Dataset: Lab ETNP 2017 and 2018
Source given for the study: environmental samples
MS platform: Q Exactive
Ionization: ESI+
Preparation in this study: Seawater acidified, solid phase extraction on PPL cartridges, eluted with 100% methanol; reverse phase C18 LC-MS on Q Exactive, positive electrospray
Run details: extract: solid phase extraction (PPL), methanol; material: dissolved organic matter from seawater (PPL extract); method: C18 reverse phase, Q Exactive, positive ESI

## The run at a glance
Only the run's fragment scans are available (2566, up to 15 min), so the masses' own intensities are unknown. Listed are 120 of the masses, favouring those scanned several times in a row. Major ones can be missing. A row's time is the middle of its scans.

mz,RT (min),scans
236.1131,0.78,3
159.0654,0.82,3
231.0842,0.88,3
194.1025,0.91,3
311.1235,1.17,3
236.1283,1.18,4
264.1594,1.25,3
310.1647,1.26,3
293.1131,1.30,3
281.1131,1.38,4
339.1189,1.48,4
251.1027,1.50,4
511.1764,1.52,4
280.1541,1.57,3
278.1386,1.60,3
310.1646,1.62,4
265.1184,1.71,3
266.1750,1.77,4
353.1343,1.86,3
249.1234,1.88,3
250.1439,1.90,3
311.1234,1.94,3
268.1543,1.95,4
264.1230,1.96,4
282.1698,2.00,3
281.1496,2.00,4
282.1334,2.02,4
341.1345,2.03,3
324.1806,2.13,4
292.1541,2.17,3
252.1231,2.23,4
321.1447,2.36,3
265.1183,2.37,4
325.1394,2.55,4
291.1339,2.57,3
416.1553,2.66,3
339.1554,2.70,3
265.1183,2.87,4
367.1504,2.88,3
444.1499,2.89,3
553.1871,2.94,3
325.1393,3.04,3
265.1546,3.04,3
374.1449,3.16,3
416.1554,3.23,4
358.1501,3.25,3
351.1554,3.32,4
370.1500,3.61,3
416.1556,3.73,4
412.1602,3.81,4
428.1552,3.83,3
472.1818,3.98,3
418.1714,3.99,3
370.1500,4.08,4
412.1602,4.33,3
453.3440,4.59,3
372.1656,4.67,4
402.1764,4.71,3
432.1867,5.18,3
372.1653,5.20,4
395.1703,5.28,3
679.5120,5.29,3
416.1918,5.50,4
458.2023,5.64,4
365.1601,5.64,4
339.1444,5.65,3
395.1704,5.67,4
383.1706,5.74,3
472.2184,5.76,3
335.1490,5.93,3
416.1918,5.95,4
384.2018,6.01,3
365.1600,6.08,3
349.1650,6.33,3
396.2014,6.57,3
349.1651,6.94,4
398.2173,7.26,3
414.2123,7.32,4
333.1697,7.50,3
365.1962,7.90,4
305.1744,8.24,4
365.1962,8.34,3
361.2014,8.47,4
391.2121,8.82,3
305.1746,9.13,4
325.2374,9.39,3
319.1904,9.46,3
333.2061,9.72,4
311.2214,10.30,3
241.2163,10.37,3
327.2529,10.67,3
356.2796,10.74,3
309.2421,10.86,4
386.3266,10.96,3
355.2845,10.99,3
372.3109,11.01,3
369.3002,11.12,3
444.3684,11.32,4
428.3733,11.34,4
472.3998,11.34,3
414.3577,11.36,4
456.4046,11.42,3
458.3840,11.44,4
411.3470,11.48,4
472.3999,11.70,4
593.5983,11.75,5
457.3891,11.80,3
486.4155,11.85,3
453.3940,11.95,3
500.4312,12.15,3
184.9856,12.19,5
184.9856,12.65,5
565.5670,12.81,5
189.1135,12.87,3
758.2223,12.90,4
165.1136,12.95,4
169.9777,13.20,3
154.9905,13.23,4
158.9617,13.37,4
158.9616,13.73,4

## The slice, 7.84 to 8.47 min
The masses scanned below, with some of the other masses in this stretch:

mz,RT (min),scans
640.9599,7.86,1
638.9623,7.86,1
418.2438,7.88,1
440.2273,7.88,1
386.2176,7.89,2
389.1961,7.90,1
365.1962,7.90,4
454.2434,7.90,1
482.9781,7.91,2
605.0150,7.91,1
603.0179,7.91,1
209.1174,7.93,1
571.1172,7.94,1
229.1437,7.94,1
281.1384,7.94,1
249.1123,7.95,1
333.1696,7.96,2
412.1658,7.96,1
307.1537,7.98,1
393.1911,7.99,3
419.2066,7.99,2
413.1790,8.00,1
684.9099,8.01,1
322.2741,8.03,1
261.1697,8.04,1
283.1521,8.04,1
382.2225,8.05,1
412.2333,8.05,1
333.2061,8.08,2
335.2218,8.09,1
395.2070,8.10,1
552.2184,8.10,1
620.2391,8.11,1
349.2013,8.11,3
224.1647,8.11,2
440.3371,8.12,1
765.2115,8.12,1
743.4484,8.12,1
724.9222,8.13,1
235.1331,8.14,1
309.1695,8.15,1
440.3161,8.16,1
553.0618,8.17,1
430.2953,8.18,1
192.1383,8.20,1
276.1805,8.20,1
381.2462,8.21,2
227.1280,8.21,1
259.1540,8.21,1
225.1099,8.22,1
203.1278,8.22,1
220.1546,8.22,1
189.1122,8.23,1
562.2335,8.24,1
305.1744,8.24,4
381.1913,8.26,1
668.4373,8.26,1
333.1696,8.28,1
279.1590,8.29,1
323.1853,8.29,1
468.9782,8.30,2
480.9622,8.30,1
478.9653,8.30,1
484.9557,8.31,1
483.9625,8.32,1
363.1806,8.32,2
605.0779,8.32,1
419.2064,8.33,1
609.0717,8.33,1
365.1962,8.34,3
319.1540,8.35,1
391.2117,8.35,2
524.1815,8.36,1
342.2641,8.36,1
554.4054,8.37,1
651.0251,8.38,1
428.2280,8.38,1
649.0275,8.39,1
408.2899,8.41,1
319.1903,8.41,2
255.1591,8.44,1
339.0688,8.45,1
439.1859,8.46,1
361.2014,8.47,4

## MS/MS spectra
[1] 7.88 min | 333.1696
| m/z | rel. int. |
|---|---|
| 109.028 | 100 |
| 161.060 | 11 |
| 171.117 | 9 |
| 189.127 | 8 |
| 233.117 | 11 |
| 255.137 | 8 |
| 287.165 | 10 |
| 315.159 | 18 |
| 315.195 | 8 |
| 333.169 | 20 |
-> Ion formula C19H25O5+; adduct and structure open. Confidence 1.00.
Fragment ions:
- 109.028 C6H5O2+
- 161.060 C10H9O2+
- 171.117 C13H15+
- 189.127 C13H17O+
- 233.117 C14H17O3+
- 255.137 C17H19O2+
- 287.165 C18H23O3+
- 315.159 C19H23O4+
- 333.169 C19H25O5+ precursor

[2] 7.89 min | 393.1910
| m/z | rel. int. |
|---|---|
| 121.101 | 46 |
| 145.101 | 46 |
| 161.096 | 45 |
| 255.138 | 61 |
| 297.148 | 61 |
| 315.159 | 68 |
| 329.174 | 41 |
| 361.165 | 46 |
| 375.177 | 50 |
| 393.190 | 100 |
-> Ion formula C21H29O7+; adduct and structure open. Confidence 1.00.
Fragment ions:
- 121.101 C9H13+
- 161.096 C11H13O+
- 255.138 C17H19O2+
- 297.148 C19H21O3+
- 315.159 C19H23O4+
- 329.174 C20H25O4+
- 361.165 C20H25O6+
- 393.190 C21H29O7+ precursor

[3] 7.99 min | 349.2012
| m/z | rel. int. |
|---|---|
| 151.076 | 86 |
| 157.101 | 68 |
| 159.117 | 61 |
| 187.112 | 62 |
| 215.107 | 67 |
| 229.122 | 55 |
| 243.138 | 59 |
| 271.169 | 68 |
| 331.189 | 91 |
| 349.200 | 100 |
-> Ion formula C20H29O5+; adduct and structure open. Confidence 1.00.
Fragment ions:
- 151.076 C9H11O2+
- 157.101 C12H13+
- 159.117 C12H15+
- 187.112 C13H15O+
- 215.107 C14H15O2+
- 229.122 C15H17O2+
- 243.138 C16H19O2+
- 271.169 C18H23O2+
- 331.189 C20H27O4+
- 349.200 C20H29O5+ precursor

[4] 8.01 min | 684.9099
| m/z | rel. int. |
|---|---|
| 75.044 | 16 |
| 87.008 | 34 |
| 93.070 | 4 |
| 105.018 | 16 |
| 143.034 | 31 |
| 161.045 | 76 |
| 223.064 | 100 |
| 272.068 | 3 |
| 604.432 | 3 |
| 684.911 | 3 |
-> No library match. No formula scored well. By mass alone: 161.045 C6H9O5+, 143.034 C6H7O4+, 105.018 C3H5O4+, 87.008 C3H3O3+, 75.044 C3H7O2+.

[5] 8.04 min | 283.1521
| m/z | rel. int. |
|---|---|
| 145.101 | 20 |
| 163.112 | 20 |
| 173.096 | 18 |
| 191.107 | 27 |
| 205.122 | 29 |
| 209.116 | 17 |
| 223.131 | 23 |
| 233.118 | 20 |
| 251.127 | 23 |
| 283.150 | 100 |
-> C13H24NaO5+; most likely C13H24O5 as [M+Na]+. No structure assigned. Another ion of the same compound would help confirm this. Confidence 0.92.
Fragment ions:
- 163.112 C11H15O+
- 173.096 C12H13O+
- 191.107 C12H15O2+
- 205.122 C13H17O2+
- 223.131 C11H20NaO3+
- 283.150 C13H24NaO5+ precursor

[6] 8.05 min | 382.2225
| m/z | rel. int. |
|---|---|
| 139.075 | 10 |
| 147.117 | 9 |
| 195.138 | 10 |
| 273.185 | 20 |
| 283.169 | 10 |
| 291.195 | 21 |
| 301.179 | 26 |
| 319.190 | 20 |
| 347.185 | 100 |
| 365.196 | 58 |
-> C20H32NO6+; most likely C20H28O6 as [M+NH4]+. No structure assigned. Confidence 1.00.
Fragment ions:
- 139.075 C8H11O2+
- 147.117 C11H15+
- 195.138 C12H19O2+
- 273.185 C18H25O2+
- 283.169 C19H23O2+
- 291.195 C18H27O3+
- 301.179 C19H25O3+
- 319.190 C19H27O4+
- 347.185 C20H27O5+
- 365.196 C20H29O6+

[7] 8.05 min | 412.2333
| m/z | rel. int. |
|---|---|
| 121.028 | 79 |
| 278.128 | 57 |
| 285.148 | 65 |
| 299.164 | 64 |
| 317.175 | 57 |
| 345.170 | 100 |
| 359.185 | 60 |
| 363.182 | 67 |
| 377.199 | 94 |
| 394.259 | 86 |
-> C21H34NO7+; most likely C21H30O7 as [M+NH4]+. No structure assigned. Confidence 0.97.
Fragment ions:
- 121.028 C7H5O2+
- 285.148 C18H21O3+
- 299.164 C19H23O3+
- 317.175 C19H25O4+
- 345.170 C20H25O5+
- 359.185 C21H27O5+
- 363.182 C20H27O6+

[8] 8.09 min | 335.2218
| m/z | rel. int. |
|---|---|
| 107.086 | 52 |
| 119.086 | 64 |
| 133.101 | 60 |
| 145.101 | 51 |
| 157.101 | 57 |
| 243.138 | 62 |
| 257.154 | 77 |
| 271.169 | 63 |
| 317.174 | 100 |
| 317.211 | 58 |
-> C20H31O4+; most likely C20H30O4 as [M+H]+. No structure assigned. Confidence 0.83.
Fragment ions:
- 107.086 C8H11+
- 119.086 C9H11+
- 157.101 C12H13+
- 257.154 C17H21O2+
- 271.169 C18H23O2+
- 317.211 C20H29O3+

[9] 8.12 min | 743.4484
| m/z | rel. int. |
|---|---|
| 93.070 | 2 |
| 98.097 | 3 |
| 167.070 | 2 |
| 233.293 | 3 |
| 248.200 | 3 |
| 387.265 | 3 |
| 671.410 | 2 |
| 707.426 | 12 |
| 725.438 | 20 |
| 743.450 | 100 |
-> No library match. No formula scored well. Losses from the precursor: H2O to 725.438, 2 H2O to 707.426. By mass alone: 98.097 C6H12N+, 93.070 C7H9+.

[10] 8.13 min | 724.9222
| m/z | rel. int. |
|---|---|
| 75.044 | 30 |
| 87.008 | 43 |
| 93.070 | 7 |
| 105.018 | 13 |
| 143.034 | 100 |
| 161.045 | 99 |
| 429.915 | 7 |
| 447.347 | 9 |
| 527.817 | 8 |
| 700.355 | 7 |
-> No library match. No formula scored well. By mass alone: 161.045 C6H9O5+, 143.034 C6H7O4+, 105.018 C3H5O4+, 93.070 C7H9+, 87.008 C3H3O3+, 75.044 C3H7O2+.

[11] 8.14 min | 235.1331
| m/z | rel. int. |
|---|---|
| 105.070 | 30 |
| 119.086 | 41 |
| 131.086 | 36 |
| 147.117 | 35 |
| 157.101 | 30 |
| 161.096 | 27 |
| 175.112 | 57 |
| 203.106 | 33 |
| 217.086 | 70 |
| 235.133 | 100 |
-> Ion formula C14H19O3+; adduct and structure open. Confidence 0.99.
Fragment ions:
- 105.070 C8H9+
- 119.086 C9H11+
- 131.086 C10H11+
- 147.117 C11H15+
- 157.101 C12H13+
- 161.096 C11H13O+
- 175.112 C12H15O+
- 203.106 C13H15O2+
- 235.133 C14H19O3+ precursor

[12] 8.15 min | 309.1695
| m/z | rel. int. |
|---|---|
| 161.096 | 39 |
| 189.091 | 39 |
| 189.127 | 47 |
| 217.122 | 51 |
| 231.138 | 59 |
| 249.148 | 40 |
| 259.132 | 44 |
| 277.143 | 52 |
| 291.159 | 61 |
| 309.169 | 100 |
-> Ion formula C17H25O5+; adduct and structure open. Confidence 1.00.
Fragment ions:
- 161.096 C11H13O+
- 189.091 C12H13O2+
- 189.127 C13H17O+
- 217.122 C14H17O2+
- 231.138 C15H19O2+
- 249.148 C15H21O3+
- 259.132 C16H19O3+
- 277.143 C16H21O4+
- 291.159 C17H23O4+
- 309.169 C17H25O5+ precursor

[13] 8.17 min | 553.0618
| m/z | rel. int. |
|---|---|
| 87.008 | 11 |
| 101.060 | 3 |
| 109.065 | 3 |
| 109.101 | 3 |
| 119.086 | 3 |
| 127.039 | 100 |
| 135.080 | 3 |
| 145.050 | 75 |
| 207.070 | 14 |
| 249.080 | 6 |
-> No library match. No formula scored well. By mass alone: 145.050 C6H9O4+, 127.039 C6H7O3+, 87.008 C3H3O3+.

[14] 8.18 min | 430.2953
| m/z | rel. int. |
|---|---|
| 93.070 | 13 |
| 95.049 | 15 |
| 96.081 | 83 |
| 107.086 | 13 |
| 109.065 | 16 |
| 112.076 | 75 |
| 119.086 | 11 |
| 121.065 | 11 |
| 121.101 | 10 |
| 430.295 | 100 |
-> Ion formula C26H40NO4+; adduct and structure open. Confidence 1.00.
Fragment ions:
- 93.070 C7H9+
- 95.049 C6H7O+
- 96.081 C6H10N+
- 107.086 C8H11+
- 109.065 C7H9O+
- 112.076 C6H10NO+
- 119.086 C9H11+
- 121.065 C8H9O+
- 121.101 C9H13+
- 430.295 C26H40NO4+ precursor

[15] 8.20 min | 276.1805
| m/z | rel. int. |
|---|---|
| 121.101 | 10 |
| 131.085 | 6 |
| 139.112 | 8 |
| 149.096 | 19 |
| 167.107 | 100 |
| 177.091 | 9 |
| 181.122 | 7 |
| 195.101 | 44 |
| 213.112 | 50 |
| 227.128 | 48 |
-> C13H26NO5+; most likely C13H22O5 as [M+NH4]+. No structure assigned. Confidence 1.00.
Ranked candidates for C13H22O5 [M+NH4]+:
- dimethyl 4-oxoundecanedioate, COC(=O)CCCCCCC(=O)CCC(=O)OC, p=43%
- dimethyl 6-oxoundecanedioate, COC(=O)CCCCC(=O)CCCCC(=O)OC, p=9%
- dimethyl 5-oxoundecanedioate, COC(=O)CCCCCC(=O)CCCC(=O)OC, p=6%
- dimethyl 2-(4-oxobutyl)heptanedioate, COC(=O)CCCCC(CCCC=O)C(=O)OC, p=6%
- none of these, p=36%
Fragment ions:
- 121.101 C9H13+
- 131.085 C10H11+
- 139.112 C9H15O+
- 149.096 C10H13O+
- 167.107 C10H15O2+
- 177.091 C11H13O2+
- 181.122 C11H17O2+
- 195.101 C11H15O3+
- 213.112 C11H17O4+
- 227.128 C12H19O4+

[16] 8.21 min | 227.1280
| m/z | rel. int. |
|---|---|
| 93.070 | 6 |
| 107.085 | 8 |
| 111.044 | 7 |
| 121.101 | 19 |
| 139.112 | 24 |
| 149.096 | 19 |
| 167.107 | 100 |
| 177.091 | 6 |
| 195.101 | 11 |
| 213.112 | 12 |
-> C12H19O4+; most likely C12H18O4 as [M+H]+. No structure assigned. Confidence 0.98.
Fragment ions:
- 93.070 C7H9+
- 107.085 C8H11+
- 111.044 C6H7O2+
- 121.101 C9H13+
- 139.112 C9H15O+
- 149.096 C10H13O+
- 167.107 C10H15O2+
- 177.091 C11H13O2+
- 195.101 C11H15O3+
- 213.112 C11H17O4+

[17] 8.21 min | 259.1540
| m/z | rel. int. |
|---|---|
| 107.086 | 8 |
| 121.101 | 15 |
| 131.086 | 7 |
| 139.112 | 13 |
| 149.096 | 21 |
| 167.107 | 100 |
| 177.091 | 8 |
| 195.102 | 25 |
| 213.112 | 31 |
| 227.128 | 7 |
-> Elutes with scan 15, and the two masses fit one molecule, C13H22O5, as [M+NH4]+ there and [M+H]+ here. [M+H]+ of C13H22O5; a weak lead is dimethyl 4-oxoundecanedioate, COC(=O)CCCCCCC(=O)CCC(=O)OC or something close to it. Confidence 0.51.
Ranked candidates for C13H22O5 [M+H]+:
- dimethyl 4-oxoundecanedioate, COC(=O)CCCCCCC(=O)CCC(=O)OC, p=14%
- none of these, p=86%
Fragment ions:
- 107.086 C8H11+
- 121.101 C9H13+
- 131.086 C10H11+
- 139.112 C9H15O+
- 149.096 C10H13O+
- 167.107 C10H15O2+
- 177.091 C11H13O2+
- 195.102 C11H15O3+
- 213.112 C11H17O4+
- 227.128 C12H19O4+

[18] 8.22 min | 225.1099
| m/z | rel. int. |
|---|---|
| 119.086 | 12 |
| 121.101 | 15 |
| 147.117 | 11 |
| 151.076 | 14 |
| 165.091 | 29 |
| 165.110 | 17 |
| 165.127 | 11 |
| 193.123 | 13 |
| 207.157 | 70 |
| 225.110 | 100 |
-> Tentative composition C10H18NaO4+. Confidence 0.88.
Fragment ions:
- 119.086 C9H11+
- 121.101 C9H13+
- 151.076 C9H11O2+
- 165.091 C10H13O2+
- 225.110 C10H18NaO4+ precursor

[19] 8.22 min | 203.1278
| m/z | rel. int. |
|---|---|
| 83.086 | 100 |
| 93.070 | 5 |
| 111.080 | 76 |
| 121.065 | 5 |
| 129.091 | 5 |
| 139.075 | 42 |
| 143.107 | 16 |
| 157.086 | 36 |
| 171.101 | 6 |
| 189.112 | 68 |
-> C10H19O4+; most likely C10H18O4 as [M+H]+. No structure assigned. Confidence 0.99.
Ranked candidates for C10H18O4 [M+H]+:
- 8-ethoxy-8-oxooctanoic acid, CCOC(=O)CCCCCCC(=O)O, p=18%
- Dimethyl suberate, COC(=O)CCCCCCC(=O)OC, p=13%
- Sebacic acid, O=C(O)CCCCCCCCC(=O)O, p=9%
- COC(=O)CCCCCCCC(=O)O, p=8%
- none of these, p=52%
Fragment ions:
- 83.086 C6H11+
- 93.070 C7H9+
- 111.080 C7H11O+
- 121.065 C8H9O+
- 129.091 C7H13O2+
- 139.075 C8H11O2+
- 143.107 C8H15O2+
- 157.086 C8H13O3+
- 171.101 C9H15O3+
- 189.112 C9H17O4+

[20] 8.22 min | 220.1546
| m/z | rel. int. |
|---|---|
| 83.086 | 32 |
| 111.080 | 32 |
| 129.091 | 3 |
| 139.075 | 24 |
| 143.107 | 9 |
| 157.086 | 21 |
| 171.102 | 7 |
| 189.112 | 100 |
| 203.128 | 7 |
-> Elutes with scan 19, and the two masses fit one molecule, C10H18O4, as [M+H]+ there and [M+NH4]+ here. That would make the ion C10H22NO4+.
Ranked candidates for C10H18O4 [M+NH4]+:
- Dimethyl suberate, COC(=O)CCCCCCC(=O)OC, p=43%
- COC(=O)CCCCCCCC(=O)O, p=4%
- Sebacic acid, O=C(O)CCCCCCCCC(=O)O, p=3%
- none of these, p=50%
Fragment ions:
- 83.086 C6H11+
- 111.080 C7H11O+
- 139.075 C8H11O2+
- 143.107 C8H15O2+
- 157.086 C8H13O3+
- 171.102 C9H15O3+
- 189.112 C9H17O4+
- 203.128 C10H19O4+

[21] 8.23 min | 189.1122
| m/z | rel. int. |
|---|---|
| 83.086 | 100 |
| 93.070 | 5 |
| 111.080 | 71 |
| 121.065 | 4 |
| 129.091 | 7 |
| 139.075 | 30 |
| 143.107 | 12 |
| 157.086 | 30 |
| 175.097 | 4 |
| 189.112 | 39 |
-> Ion formula C9H17O4+; adduct and structure open. Possibly formed in the source. Confidence 1.00.
Fragment ions:
- 83.086 C6H11+
- 93.070 C7H9+
- 111.080 C7H11O+
- 129.091 C7H13O2+
- 139.075 C8H11O2+
- 143.107 C8H15O2+
- 157.086 C8H13O3+
- 189.112 C9H17O4+ precursor

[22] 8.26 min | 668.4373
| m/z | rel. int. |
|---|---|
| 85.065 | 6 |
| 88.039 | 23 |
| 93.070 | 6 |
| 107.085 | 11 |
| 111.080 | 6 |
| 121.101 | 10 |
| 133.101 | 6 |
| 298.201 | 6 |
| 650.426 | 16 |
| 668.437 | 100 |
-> Ion formula C36H62NO10+; adduct and structure open. Confidence 0.99.
Fragment ions:
- 85.065 C5H9O+
- 88.039 C3H6NO2+
- 93.070 C7H9+
- 107.085 C8H11+
- 111.080 C7H11O+
- 121.101 C9H13+
- 298.201 C16H28NO4+
- 650.426 C36H60NO9+
- 668.437 C36H62NO10+ precursor

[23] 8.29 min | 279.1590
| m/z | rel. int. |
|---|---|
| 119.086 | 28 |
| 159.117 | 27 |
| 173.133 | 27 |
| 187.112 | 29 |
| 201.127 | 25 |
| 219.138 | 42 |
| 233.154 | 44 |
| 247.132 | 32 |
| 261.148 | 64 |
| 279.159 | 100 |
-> Ion formula C16H23O4+; adduct and structure open. Confidence 0.99.
Fragment ions:
- 119.086 C9H11+
- 159.117 C12H15+
- 173.133 C13H17+
- 187.112 C13H15O+
- 201.127 C14H17O+
- 219.138 C14H19O2+
- 233.154 C15H21O2+
- 247.132 C15H19O3+
- 261.148 C16H21O3+
- 279.159 C16H23O4+ precursor

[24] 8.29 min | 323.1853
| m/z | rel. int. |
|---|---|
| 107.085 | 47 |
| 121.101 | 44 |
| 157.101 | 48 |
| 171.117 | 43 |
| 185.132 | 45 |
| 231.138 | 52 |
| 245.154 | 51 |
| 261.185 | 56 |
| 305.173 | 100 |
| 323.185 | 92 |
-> C18H27O5+; most likely C18H26O5 as [M+H]+. No structure assigned. Confidence 0.81.
Fragment ions:
- 107.085 C8H11+
- 121.101 C9H13+
- 157.101 C12H13+
- 171.117 C13H15+
- 185.132 C14H17+
- 231.138 C15H19O2+
- 245.154 C16H21O2+
- 261.185 C17H25O2+
- 323.185 C18H27O5+ precursor

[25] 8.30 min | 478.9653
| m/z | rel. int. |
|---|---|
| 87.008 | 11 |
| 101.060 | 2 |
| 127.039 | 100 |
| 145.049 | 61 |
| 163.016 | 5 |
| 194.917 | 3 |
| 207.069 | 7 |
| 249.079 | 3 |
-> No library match. No formula scored well. By mass alone: 127.039 C6H7O3+, 87.008 C3H3O3+.

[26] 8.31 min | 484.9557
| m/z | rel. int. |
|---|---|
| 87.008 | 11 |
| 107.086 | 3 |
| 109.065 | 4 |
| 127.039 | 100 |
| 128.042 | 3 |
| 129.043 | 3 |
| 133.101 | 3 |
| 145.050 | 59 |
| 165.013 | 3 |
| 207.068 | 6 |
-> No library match. No formula scored well. By mass alone: 127.039 C6H7O3+, 87.008 C3H3O3+.

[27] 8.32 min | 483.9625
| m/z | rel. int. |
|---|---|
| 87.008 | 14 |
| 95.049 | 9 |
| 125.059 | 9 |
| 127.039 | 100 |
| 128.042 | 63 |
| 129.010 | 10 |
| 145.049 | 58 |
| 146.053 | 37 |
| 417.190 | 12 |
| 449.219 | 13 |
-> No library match. No formula scored well. By mass alone: 127.039 C6H7O3+, 125.059 C7H9O2+, 95.049 C6H7O+, 87.008 C3H3O3+.

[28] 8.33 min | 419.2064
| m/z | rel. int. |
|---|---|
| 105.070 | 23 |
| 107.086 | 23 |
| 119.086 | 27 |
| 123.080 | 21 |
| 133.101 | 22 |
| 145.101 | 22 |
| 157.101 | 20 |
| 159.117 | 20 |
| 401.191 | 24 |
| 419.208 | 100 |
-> Ion formula C23H31O7+; adduct and structure open. Confidence 1.00. Class: Prenol lipids.
Fragment ions:
- 105.070 C8H9+
- 107.086 C8H11+
- 119.086 C9H11+
- 123.080 C8H11O+
- 157.101 C12H13+
- 159.117 C12H15+
- 419.208 C23H31O7+ precursor

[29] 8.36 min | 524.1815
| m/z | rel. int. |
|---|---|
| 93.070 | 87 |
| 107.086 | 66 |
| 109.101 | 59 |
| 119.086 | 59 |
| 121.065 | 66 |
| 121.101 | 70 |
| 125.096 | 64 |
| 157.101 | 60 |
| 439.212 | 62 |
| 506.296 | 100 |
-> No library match. No formula scored well. By mass alone: 157.101 C12H13+, 125.096 C8H13O+, 121.101 C9H13+, 121.065 C8H9O+, 119.086 C9H11+, 109.101 C8H13+, 107.086 C8H11+, 93.070 C7H9+.

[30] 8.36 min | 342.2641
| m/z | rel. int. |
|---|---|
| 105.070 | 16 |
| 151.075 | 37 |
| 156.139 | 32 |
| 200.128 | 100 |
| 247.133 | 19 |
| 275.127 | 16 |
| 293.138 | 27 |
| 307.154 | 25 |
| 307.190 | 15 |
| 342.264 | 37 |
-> Ion formula C19H36NO4+; adduct and structure open. Confidence 0.99.
Fragment ions:
- 105.070 C8H9+
- 151.075 C9H11O2+
- 156.139 C9H18NO+
- 200.128 C10H18NO3+
- 342.264 C19H36NO4+ precursor

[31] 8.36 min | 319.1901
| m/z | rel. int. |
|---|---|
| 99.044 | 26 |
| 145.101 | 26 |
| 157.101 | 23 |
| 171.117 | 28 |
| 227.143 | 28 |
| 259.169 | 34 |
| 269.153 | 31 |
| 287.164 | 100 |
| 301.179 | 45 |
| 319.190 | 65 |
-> Ion formula C19H27O4+; adduct and structure open. Confidence 1.00.
Fragment ions:
- 99.044 C5H7O2+
- 157.101 C12H13+
- 171.117 C13H15+
- 227.143 C16H19O+
- 259.169 C17H23O2+
- 269.153 C18H21O2+
- 287.164 C18H23O3+
- 301.179 C19H25O3+
- 319.190 C19H27O4+ precursor

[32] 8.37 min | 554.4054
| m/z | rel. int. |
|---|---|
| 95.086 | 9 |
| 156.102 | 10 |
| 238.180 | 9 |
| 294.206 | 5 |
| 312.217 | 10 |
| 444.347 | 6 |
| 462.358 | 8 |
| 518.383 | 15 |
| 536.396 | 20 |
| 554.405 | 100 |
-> C31H56NO7+; most likely C31H55NO7 as [M+H]+. No structure assigned. Confidence 0.87.
Fragment ions:
- 95.086 C7H11+
- 156.102 C8H14NO2+
- 238.180 C14H24NO2+
- 294.206 C17H28NO3+
- 312.217 C17H30NO4+
- 444.347 C28H46NO3+
- 462.358 C28H48NO4+
- 518.383 C31H52NO5+
- 536.396 C31H54NO6+
- 554.405 C31H56NO7+ precursor

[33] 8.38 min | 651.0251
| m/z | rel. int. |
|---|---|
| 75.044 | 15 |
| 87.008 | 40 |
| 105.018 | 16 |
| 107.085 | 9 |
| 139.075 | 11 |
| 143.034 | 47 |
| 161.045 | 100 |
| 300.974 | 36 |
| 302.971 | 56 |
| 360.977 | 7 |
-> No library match. No formula scored well. By mass alone: 161.045 C6H9O5+, 143.034 C6H7O4+, 107.085 C8H11+, 105.018 C3H5O4+, 87.008 C3H3O3+, 75.044 C3H7O2+.

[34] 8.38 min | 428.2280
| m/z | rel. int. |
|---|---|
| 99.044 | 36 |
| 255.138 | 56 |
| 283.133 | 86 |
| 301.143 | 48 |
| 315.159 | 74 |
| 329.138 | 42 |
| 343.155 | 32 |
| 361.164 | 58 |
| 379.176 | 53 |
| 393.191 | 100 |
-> C21H34NO8+; most likely C21H30O8 as [M+NH4]+. No structure assigned. Confidence 0.98.
Fragment ions:
- 99.044 C5H7O2+
- 283.133 C18H19O3+
- 301.143 C18H21O4+
- 315.159 C19H23O4+
- 329.138 C19H21O5+
- 343.155 C20H23O5+
- 361.164 C20H25O6+
- 379.176 C20H27O7+
- 393.191 C21H29O7+

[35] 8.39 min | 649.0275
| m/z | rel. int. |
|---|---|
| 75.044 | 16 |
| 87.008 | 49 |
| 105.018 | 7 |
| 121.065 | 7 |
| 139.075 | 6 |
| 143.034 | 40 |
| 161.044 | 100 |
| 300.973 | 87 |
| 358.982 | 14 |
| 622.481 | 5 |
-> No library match. No formula scored well. By mass alone: 105.018 C3H5O4+, 87.008 C3H3O3+, 75.044 C3H7O2+.

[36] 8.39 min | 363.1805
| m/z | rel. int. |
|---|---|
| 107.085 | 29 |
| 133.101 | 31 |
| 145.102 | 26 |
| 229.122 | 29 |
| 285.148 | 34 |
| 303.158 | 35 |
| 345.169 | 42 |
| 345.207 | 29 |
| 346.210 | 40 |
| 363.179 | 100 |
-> C20H27O6+; most likely C20H26O6 as [M+H]+. No structure assigned. Confidence 0.84.
Fragment ions:
- 107.085 C8H11+
- 229.122 C15H17O2+
- 285.148 C18H21O3+
- 303.158 C18H23O4+
- 345.169 C20H25O5+
- 363.179 C20H27O6+ precursor

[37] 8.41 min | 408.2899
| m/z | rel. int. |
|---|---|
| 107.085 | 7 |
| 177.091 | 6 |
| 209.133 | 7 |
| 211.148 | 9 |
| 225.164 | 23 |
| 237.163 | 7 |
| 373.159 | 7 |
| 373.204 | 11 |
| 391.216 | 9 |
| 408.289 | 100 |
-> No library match. No formula scored well. By mass alone: 107.085 C8H11+.

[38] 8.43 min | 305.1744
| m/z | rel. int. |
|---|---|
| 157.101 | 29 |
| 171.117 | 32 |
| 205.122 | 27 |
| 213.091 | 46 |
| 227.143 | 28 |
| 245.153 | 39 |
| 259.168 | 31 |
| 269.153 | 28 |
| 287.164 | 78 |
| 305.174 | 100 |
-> Comes out with scan 24, and together they fit one molecule, C18H26O5, as [M+H]+ there and [M+H-H2O]+ here. So this ion is probably C18H25O4+.
Fragment ions:
- 157.101 C12H13+
- 171.117 C13H15+
- 205.122 C13H17O2+
- 227.143 C16H19O+
- 245.153 C16H21O2+
- 259.168 C17H23O2+
- 269.153 C18H21O2+
- 287.164 C18H23O3+
- 305.174 C18H25O4+ precursor

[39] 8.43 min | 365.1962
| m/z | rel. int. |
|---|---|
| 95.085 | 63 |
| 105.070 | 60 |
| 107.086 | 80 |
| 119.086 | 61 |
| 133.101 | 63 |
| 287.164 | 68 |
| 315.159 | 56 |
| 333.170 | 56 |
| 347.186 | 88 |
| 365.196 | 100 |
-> C20H29O6+; most likely C20H28O6 as [M+H]+. No structure assigned. Confidence 0.90.
Fragment ions:
- 95.085 C7H11+
- 105.070 C8H9+
- 107.086 C8H11+
- 119.086 C9H11+
- 287.164 C18H23O3+
- 315.159 C19H23O4+
- 333.170 C19H25O5+
- 347.186 C20H27O5+
- 365.196 C20H29O6+ precursor

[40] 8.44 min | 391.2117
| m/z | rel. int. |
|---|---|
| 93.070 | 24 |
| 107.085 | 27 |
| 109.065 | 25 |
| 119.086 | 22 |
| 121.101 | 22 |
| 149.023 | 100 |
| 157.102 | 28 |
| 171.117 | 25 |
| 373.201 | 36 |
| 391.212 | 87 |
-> Ion formula C22H31O6+; adduct and structure open. Confidence 1.00.
Fragment ions:
- 93.070 C7H9+
- 107.085 C8H11+
- 109.065 C7H9O+
- 119.086 C9H11+
- 121.101 C9H13+
- 149.023 C8H5O3+
- 157.102 C12H13+
- 171.117 C13H15+
- 373.201 C22H29O5+
- 391.212 C22H31O6+ precursor

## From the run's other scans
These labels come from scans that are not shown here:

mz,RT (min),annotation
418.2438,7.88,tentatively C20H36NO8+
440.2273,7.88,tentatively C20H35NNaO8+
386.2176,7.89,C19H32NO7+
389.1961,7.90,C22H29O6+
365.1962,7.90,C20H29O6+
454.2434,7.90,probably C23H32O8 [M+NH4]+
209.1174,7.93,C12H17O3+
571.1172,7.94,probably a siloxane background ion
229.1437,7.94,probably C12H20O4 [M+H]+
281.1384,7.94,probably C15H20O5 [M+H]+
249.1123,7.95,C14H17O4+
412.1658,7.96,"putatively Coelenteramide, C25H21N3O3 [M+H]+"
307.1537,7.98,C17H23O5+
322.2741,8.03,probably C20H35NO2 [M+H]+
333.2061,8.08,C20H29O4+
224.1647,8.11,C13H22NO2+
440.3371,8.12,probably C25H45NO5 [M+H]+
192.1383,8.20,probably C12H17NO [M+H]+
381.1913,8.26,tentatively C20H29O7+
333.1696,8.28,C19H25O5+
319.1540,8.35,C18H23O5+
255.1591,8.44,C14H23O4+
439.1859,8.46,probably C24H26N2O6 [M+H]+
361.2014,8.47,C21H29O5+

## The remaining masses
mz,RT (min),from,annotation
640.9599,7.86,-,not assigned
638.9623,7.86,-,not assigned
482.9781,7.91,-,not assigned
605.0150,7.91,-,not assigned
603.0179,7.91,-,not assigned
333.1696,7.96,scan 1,C19H25O5+
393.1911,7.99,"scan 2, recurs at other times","C21H29O7+ (perhaps background, or a peak's tail)"
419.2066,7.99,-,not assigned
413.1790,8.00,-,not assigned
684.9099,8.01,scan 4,not assigned
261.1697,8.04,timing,probably [M+H]+ of the molecule that gives 283.1521 (C13H24O5)
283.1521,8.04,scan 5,probably C13H24O5 [M+Na]+
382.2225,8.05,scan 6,probably C20H28O6 [M+NH4]+
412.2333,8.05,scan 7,probably C21H30O7 [M+NH4]+
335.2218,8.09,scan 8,probably C20H30O4 [M+H]+
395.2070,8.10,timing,probably [M+H]+ of the molecule that gives 412.2333 (C21H30O7)
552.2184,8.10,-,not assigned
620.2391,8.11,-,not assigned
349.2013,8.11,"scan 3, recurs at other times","C20H29O5+ (perhaps background, or a peak's tail)"
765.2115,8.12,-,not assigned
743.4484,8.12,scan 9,not assigned
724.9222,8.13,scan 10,not assigned
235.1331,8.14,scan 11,C14H19O3+
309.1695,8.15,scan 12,C17H25O5+
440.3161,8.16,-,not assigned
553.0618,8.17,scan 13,not assigned
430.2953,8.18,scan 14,C26H40NO4+
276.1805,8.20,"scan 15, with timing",probably [M+NH4]+ of the molecule that gives 259.1540 (tentatively dimethyl 4-oxoundecanedioate or an isomer)
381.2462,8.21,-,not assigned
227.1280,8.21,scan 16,probably C12H18O4 [M+H]+
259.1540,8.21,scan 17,"tentatively dimethyl 4-oxoundecanedioate or an isomer, C13H22O5 [M+H]+"
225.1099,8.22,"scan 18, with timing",probably [M+Na]+ of the molecule that gives 203.1278 (C10H18O4)
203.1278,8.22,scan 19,probably C10H18O4 [M+H]+
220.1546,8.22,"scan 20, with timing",probably [M+NH4]+ of the molecule that gives 203.1278 (C10H18O4)
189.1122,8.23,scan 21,C9H17O4+
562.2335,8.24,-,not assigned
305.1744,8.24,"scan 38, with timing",probably [M+H-H2O]+ of the molecule that gives 323.1853 (C18H26O5)
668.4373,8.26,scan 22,C36H62NO10+
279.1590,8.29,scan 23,C16H23O4+
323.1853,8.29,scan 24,probably C18H26O5 [M+H]+
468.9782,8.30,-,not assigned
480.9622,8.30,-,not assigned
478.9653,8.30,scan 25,not assigned
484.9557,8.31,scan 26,not assigned
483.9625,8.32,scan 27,not assigned
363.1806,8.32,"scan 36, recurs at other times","probably C20H26O6 [M+H]+ (perhaps background, or a peak's tail)"
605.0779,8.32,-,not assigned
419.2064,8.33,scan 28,C23H31O7+
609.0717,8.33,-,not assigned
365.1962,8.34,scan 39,probably C20H28O6 [M+H]+
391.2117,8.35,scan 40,C22H31O6+
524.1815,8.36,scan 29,not assigned
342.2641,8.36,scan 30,C19H36NO4+
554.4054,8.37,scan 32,probably C31H55NO7 [M+H]+
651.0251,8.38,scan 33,not assigned
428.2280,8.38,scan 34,probably C21H30O8 [M+NH4]+
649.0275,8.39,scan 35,not assigned
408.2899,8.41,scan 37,not assigned
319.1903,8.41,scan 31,C19H27O4+
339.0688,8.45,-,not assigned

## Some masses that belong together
- At 8.04 min, 2 masses probably come from one molecule, C13H24O5: 283.1521 [M+Na]+ and 261.1697 [M+H]+.
- At 8.05 min, 2 masses probably come from one molecule, C21H30O7: 412.2333 [M+NH4]+ and 395.2070 [M+H]+.
- At 8.21 min, 2 masses probably come from one molecule, tentatively dimethyl 4-oxoundecanedioate or an isomer (C13H22O5): 259.1540 [M+H]+ and 276.1805 [M+NH4]+.
- At 8.22 min, 3 masses probably come from one molecule, C10H18O4: 203.1278 [M+H]+, 225.1099 [M+Na]+ and 220.1546 [M+NH4]+.
- At 8.29 min, 2 masses probably come from one molecule, C18H26O5: 323.1853 [M+H]+ and 305.1744 [M+H-H2O]+.